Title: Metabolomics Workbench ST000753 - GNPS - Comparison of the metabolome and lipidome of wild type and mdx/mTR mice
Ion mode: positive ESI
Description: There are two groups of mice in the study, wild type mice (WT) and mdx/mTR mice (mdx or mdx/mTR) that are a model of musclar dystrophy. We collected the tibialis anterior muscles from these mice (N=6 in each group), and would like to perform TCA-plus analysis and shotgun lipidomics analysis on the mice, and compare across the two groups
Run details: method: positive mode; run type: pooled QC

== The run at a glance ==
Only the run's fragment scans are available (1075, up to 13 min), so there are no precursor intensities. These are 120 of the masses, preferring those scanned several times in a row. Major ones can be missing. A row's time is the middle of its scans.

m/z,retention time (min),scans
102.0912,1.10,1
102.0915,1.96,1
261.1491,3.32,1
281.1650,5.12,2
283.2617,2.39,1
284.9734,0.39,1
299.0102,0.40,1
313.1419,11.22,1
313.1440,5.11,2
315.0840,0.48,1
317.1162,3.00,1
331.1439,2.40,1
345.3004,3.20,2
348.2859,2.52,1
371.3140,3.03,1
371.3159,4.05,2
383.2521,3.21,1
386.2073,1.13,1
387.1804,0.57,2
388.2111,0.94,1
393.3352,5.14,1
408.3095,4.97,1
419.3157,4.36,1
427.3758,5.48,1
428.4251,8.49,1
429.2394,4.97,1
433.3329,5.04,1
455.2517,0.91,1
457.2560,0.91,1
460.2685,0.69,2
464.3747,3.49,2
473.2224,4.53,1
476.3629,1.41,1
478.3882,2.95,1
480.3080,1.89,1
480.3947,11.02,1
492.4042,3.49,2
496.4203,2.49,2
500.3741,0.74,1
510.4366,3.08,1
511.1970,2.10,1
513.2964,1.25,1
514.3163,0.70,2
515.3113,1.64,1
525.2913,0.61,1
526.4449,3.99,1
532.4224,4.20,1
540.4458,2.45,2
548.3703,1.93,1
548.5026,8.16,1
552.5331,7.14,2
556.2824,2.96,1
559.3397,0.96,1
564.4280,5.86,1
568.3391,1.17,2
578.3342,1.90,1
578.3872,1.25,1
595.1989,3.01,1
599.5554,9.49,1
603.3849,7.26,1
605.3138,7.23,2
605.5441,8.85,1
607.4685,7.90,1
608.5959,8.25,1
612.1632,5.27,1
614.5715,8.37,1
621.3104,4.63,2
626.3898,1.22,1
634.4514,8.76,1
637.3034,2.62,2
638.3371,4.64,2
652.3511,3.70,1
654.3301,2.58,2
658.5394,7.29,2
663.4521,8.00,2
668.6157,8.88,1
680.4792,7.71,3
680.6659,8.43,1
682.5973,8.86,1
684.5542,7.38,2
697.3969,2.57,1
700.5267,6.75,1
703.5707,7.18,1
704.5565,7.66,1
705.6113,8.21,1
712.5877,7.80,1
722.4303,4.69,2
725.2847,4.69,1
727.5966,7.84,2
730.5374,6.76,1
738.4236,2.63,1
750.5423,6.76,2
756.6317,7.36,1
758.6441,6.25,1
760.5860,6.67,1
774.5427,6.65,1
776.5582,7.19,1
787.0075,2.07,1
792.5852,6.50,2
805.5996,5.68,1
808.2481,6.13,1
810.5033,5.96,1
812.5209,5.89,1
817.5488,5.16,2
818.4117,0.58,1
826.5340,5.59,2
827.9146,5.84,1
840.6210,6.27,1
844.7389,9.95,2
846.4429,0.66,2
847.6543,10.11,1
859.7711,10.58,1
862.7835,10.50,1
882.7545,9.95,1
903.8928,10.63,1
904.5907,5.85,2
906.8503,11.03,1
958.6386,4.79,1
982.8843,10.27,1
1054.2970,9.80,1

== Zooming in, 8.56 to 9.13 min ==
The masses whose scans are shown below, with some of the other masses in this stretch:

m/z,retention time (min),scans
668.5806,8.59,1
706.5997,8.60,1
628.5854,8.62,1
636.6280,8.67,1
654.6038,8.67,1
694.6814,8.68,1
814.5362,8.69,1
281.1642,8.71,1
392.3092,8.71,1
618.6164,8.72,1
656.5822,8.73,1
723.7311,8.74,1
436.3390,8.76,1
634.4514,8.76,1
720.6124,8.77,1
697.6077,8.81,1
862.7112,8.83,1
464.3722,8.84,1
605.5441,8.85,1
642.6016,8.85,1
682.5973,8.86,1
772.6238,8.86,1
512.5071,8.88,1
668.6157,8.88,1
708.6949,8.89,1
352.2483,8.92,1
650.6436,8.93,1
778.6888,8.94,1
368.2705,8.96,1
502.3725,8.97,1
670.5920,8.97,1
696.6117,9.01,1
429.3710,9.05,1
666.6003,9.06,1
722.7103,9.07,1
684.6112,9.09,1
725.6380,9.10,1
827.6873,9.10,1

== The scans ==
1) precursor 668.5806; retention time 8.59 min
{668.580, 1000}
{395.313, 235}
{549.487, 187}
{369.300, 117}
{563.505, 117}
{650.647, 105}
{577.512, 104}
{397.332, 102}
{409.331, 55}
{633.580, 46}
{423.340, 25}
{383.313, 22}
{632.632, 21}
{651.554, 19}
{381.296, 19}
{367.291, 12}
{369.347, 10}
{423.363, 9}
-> Composition C40H78NO6+; not identified further. Confidence 0.94. Class: Glycerolipids.
Annotated peaks: 668.580 C40H78NO6+ precursor; 651.554 C40H75O6+ (NH3 lost); 549.487 C35H65O4+; 409.331 C25H45O4+; 397.332 C24H45O4+; 395.313 C24H43O4+; 383.313 C23H43O4+; 369.300 C22H41O4+

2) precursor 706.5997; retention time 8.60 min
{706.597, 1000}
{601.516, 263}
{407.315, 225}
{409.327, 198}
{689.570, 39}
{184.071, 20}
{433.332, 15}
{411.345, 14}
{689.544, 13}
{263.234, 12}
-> Ion C43H80NO6+, likely [M+NH4]+ of C43H76O6; structure open. Confidence 0.99. Class: Glycerolipids.
Annotated peaks: 706.597 C43H80NO6+ precursor; 689.570 C43H77O6+ (NH3 lost); 601.516 C39H69O4+; 433.332 C27H45O4+; 411.345 C25H47O4+; 407.315 C25H43O4+

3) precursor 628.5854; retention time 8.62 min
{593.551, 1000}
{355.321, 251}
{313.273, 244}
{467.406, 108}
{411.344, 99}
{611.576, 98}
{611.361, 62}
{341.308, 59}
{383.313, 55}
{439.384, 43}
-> Level 3: DG 16:0_19:0 | C38H74O5 | [M+NH4]+.
Annotated peaks: 593.551 C38H73O4+ (H2O + NH3 lost); 355.321 C22H43O3+; 313.273 C19H37O3+

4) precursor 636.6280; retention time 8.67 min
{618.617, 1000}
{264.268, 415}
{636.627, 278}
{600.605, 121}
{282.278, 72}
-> Lipid: Cer 18:1;O2/23:0 (C41H81NO3, [M+H]+).
Annotated peaks: 636.627 C41H82NO3+ precursor; 618.617 C41H80NO2+ (H2O lost); 600.605 C41H78NO+ (2 H2O lost); 282.278 C18H36NO+; 264.268 C18H34N+

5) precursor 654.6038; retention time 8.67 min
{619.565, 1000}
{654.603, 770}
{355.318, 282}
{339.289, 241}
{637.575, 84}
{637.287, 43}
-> [M+NH4]+ of DG 18:1_19:0, C40H76O5 (rule-based lipid annotation).
Annotated peaks: 654.603 C40H80NO5+ precursor; 637.575 C40H77O5+ (NH3 lost); 619.565 C40H75O4+ (H2O + NH3 lost); 355.318 C22H43O3+; 339.289 C21H39O3+

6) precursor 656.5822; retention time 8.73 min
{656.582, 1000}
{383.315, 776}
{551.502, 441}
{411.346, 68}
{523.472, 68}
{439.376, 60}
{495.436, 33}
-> [M+NH4]+ of TG 36:0, C39H74O6 (rule-based lipid annotation).
Annotated peaks: 656.582 C39H78NO6+ precursor; 551.502 C35H67O4+; 523.472 C33H63O4+; 439.376 C27H51O4+; 411.346 C25H47O4+; 383.315 C23H43O4+

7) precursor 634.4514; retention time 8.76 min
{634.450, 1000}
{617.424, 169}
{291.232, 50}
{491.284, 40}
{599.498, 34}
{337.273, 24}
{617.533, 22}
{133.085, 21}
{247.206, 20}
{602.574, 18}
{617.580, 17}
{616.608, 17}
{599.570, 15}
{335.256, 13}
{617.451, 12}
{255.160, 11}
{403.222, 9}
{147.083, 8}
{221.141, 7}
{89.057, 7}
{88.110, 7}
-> Nonoxynol-9, CCCCCCCCCc1ccc(OCCOCCOCCOCCOCCOCCOCCOCCOCCO)cc1 or a close isomer (C33H60O10, [M+NH4]+). Confidence 0.93. Class: Phenol ethers.
Annotated peaks: 634.450 C33H64NO10+ precursor; 617.424 C33H61O10+ (NH3 lost); 491.284 C24H43O10+; 337.273 C21H37O3+; 335.256 C21H35O3+; 291.232 C19H31O2+; 247.206 C17H27O+; 133.085 C6H13O3+
Ranked candidates for C33H60O10 [M+NH4]+: Nonoxynol-9, CCCCCCCCCc1ccc(OCCOCCOCCOCCOCCOCCOCCOCCOCCO)cc1: 0.31; CCC(C)CCC(CC)c1ccc(OCCOCCOCCOCCOCCOCCOCCOCCOCCO)cc1: 0.07; CCC(C)CC(C)(CC)c1ccc(OCCOCCOCCOCCOCCOCCOCCOCCOCCO)cc1: 0.06; CCCCCCC(C)(C)c1ccc(OCCOCCOCCOCCOCCOCCOCCOCCOCCO)cc1: 0.04; other: 0.52

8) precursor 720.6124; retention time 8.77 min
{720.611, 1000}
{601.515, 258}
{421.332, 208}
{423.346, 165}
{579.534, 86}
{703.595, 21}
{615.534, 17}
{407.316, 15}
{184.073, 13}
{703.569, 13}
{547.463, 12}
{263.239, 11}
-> Ion C44H82NO6+, likely [M+NH4]+ of C44H78O6; structure open. Confidence 0.96. Class: Glycerolipids.
Annotated peaks: 720.611 C44H82NO6+ precursor; 615.534 C40H71O4+; 601.515 C39H69O4+; 579.534 C37H71O4+; 423.346 C26H47O4+; 421.332 C26H45O4+; 407.316 C25H43O4+

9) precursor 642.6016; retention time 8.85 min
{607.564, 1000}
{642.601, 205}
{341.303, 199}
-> Ion formula probably C39H80NO5+.
Annotated peaks: 642.601 C39H80NO5+ precursor; 607.564 C39H75O4+ (H2O + NH3 lost); 341.303 C21H41O3+

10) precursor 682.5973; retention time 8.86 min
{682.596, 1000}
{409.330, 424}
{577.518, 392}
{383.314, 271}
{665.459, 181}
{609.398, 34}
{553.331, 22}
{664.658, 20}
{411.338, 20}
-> Ion C41H80NO6+, likely [M+NH4]+ of C41H76O6; structure open. Confidence 0.99. Class: Glycerolipids.
Annotated peaks: 682.596 C41H80NO6+ precursor; 577.518 C37H69O4+; 409.330 C25H45O4+; 383.314 C23H43O4+

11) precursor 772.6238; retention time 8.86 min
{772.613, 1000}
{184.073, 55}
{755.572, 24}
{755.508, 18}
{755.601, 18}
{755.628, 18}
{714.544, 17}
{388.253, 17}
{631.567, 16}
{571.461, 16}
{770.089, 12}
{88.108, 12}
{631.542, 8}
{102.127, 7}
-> Level 3: PC O-36:2 | C44H86NO7P | [M+H]+.
Annotated peaks: 772.613 C44H87NO7P+ precursor; 714.544 C40H77NO7P+ (C4H10 lost); 631.567 C41H75O4+; 631.542 C37H76O5P+; 184.073 C5H15NO4P+; 102.127 C6H16N+

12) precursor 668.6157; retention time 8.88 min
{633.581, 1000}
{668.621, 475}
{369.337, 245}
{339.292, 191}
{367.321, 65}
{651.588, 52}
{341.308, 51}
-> Ion C41H82NO5+, likely [M+NH4]+ of C41H78O5; structure open. Confidence 0.99. Class: Glycerolipids.
Annotated peaks: 668.621 C41H82NO5+ precursor; 651.588 C41H79O5+ (NH3 lost); 633.581 C41H77O4+ (H2O + NH3 lost); 369.337 C23H45O3+; 367.321 C23H43O3+; 339.292 C24H37N+•

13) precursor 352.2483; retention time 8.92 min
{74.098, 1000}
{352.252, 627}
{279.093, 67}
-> Composition C20H34NO4+; not identified further. This scan alone may not settle the call.

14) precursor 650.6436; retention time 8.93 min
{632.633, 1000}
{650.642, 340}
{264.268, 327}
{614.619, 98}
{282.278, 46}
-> [M+H]+ of Cer 18:1;O2/24:0, C42H83NO3 (rule-based lipid annotation).
Annotated peaks: 650.642 C42H84NO3+ precursor; 632.633 C42H82NO2+ (H2O lost); 614.619 C42H80NO+ (2 H2O lost); 282.278 C18H36NO+; 264.268 C18H34N+

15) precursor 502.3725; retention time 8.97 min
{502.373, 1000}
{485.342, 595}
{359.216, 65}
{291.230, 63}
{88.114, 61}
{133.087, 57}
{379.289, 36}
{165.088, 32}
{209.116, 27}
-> Ion formula probably C27H52NO7+. This scan alone may not settle the call.

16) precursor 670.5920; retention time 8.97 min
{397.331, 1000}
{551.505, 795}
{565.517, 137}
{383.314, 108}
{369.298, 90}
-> Composition C40H80NO6+; not identified further. Confidence 0.98. Class: Glycerolipids.
Annotated peaks: 565.517 C36H69O4+; 397.331 C24H45O4+; 383.314 C23H43O4+; 369.298 C22H41O4+

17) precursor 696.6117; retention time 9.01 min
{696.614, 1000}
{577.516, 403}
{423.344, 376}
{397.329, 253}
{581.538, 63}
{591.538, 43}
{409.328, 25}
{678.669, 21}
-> Ion C42H82NO6+, likely [M+NH4]+ of C42H78O6; structure open. Confidence 0.98. Class: Glycerolipids.
Annotated peaks: 696.614 C42H82NO6+ precursor; 591.538 C41H69NO+•; 577.516 C37H69O4+; 423.344 C26H47O4+; 409.328 C25H45O4+; 397.329 C24H45O4+

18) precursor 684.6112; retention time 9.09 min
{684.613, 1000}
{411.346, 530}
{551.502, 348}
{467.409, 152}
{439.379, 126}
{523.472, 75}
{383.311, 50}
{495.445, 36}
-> triacylglycerol; TG 38:0; C41H78O6; [M+NH4]+.
Annotated peaks: 684.613 C41H82NO6+ precursor; 551.502 C35H67O4+; 523.472 C33H63O4+; 467.409 C29H55O4+; 439.379 C27H51O4+; 411.346 C25H47O4+

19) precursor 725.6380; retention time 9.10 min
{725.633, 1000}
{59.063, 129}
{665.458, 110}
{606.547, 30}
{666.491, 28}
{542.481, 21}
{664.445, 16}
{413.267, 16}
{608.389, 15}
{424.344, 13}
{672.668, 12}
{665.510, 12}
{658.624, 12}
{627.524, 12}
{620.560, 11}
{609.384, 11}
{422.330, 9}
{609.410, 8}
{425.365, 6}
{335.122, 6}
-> Composition C43H85N2O6+; not identified further. Another ion of the same compound would help confirm this.

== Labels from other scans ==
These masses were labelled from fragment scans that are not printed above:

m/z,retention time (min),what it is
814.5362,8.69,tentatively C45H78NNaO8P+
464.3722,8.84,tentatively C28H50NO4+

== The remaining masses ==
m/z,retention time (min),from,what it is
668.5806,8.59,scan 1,C40H78NO6+
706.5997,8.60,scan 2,probably C43H76O6 [M+NH4]+
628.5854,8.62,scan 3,"DG 16:0_19:0, C38H74O5 [M+NH4]+"
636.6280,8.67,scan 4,"Cer 18:1;O2/23:0, C41H81NO3 [M+H]+"
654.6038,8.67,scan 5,"DG 18:1_19:0, C40H76O5 [M+NH4]+"
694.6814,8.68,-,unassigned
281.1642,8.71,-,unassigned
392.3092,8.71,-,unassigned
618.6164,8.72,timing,probably [M+H-H2O]+ of the molecule that gives 636.6280 (Cer 18:1;O2/23:0)
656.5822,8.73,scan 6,"TG 36:0, C39H74O6 [M+NH4]+"
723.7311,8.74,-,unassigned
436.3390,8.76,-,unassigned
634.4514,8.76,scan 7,"Nonoxynol-9 or an isomer, C33H60O10 [M+NH4]+, usually a lab contaminant"
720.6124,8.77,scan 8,probably C44H78O6 [M+NH4]+
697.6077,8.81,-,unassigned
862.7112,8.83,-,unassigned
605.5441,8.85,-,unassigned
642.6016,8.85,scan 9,tentatively C39H80NO5+
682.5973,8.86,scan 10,probably C41H76O6 [M+NH4]+
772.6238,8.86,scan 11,"PC O-36:2, C44H86NO7P [M+H]+"
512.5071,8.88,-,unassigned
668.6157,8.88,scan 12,probably C41H78O5 [M+NH4]+
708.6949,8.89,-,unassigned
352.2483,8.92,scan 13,probably C20H34NO4+
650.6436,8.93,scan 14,"Cer 18:1;O2/24:0, C42H83NO3 [M+H]+"
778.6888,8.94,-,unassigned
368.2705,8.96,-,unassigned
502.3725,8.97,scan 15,tentatively C27H52NO7+
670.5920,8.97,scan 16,C40H80NO6+
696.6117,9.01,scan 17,probably C42H78O6 [M+NH4]+
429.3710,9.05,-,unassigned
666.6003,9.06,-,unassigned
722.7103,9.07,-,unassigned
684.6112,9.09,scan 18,"TG 38:0, C41H78O6 [M+NH4]+"
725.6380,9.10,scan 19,probably C43H85N2O6+
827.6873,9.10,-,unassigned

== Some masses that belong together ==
- At 8.67 min, 2 masses probably come from one molecule, Cer 18:1;O2/23:0 (C41H81NO3): 636.6280 [M+H]+ and 618.6164 [M+H-H2O]+.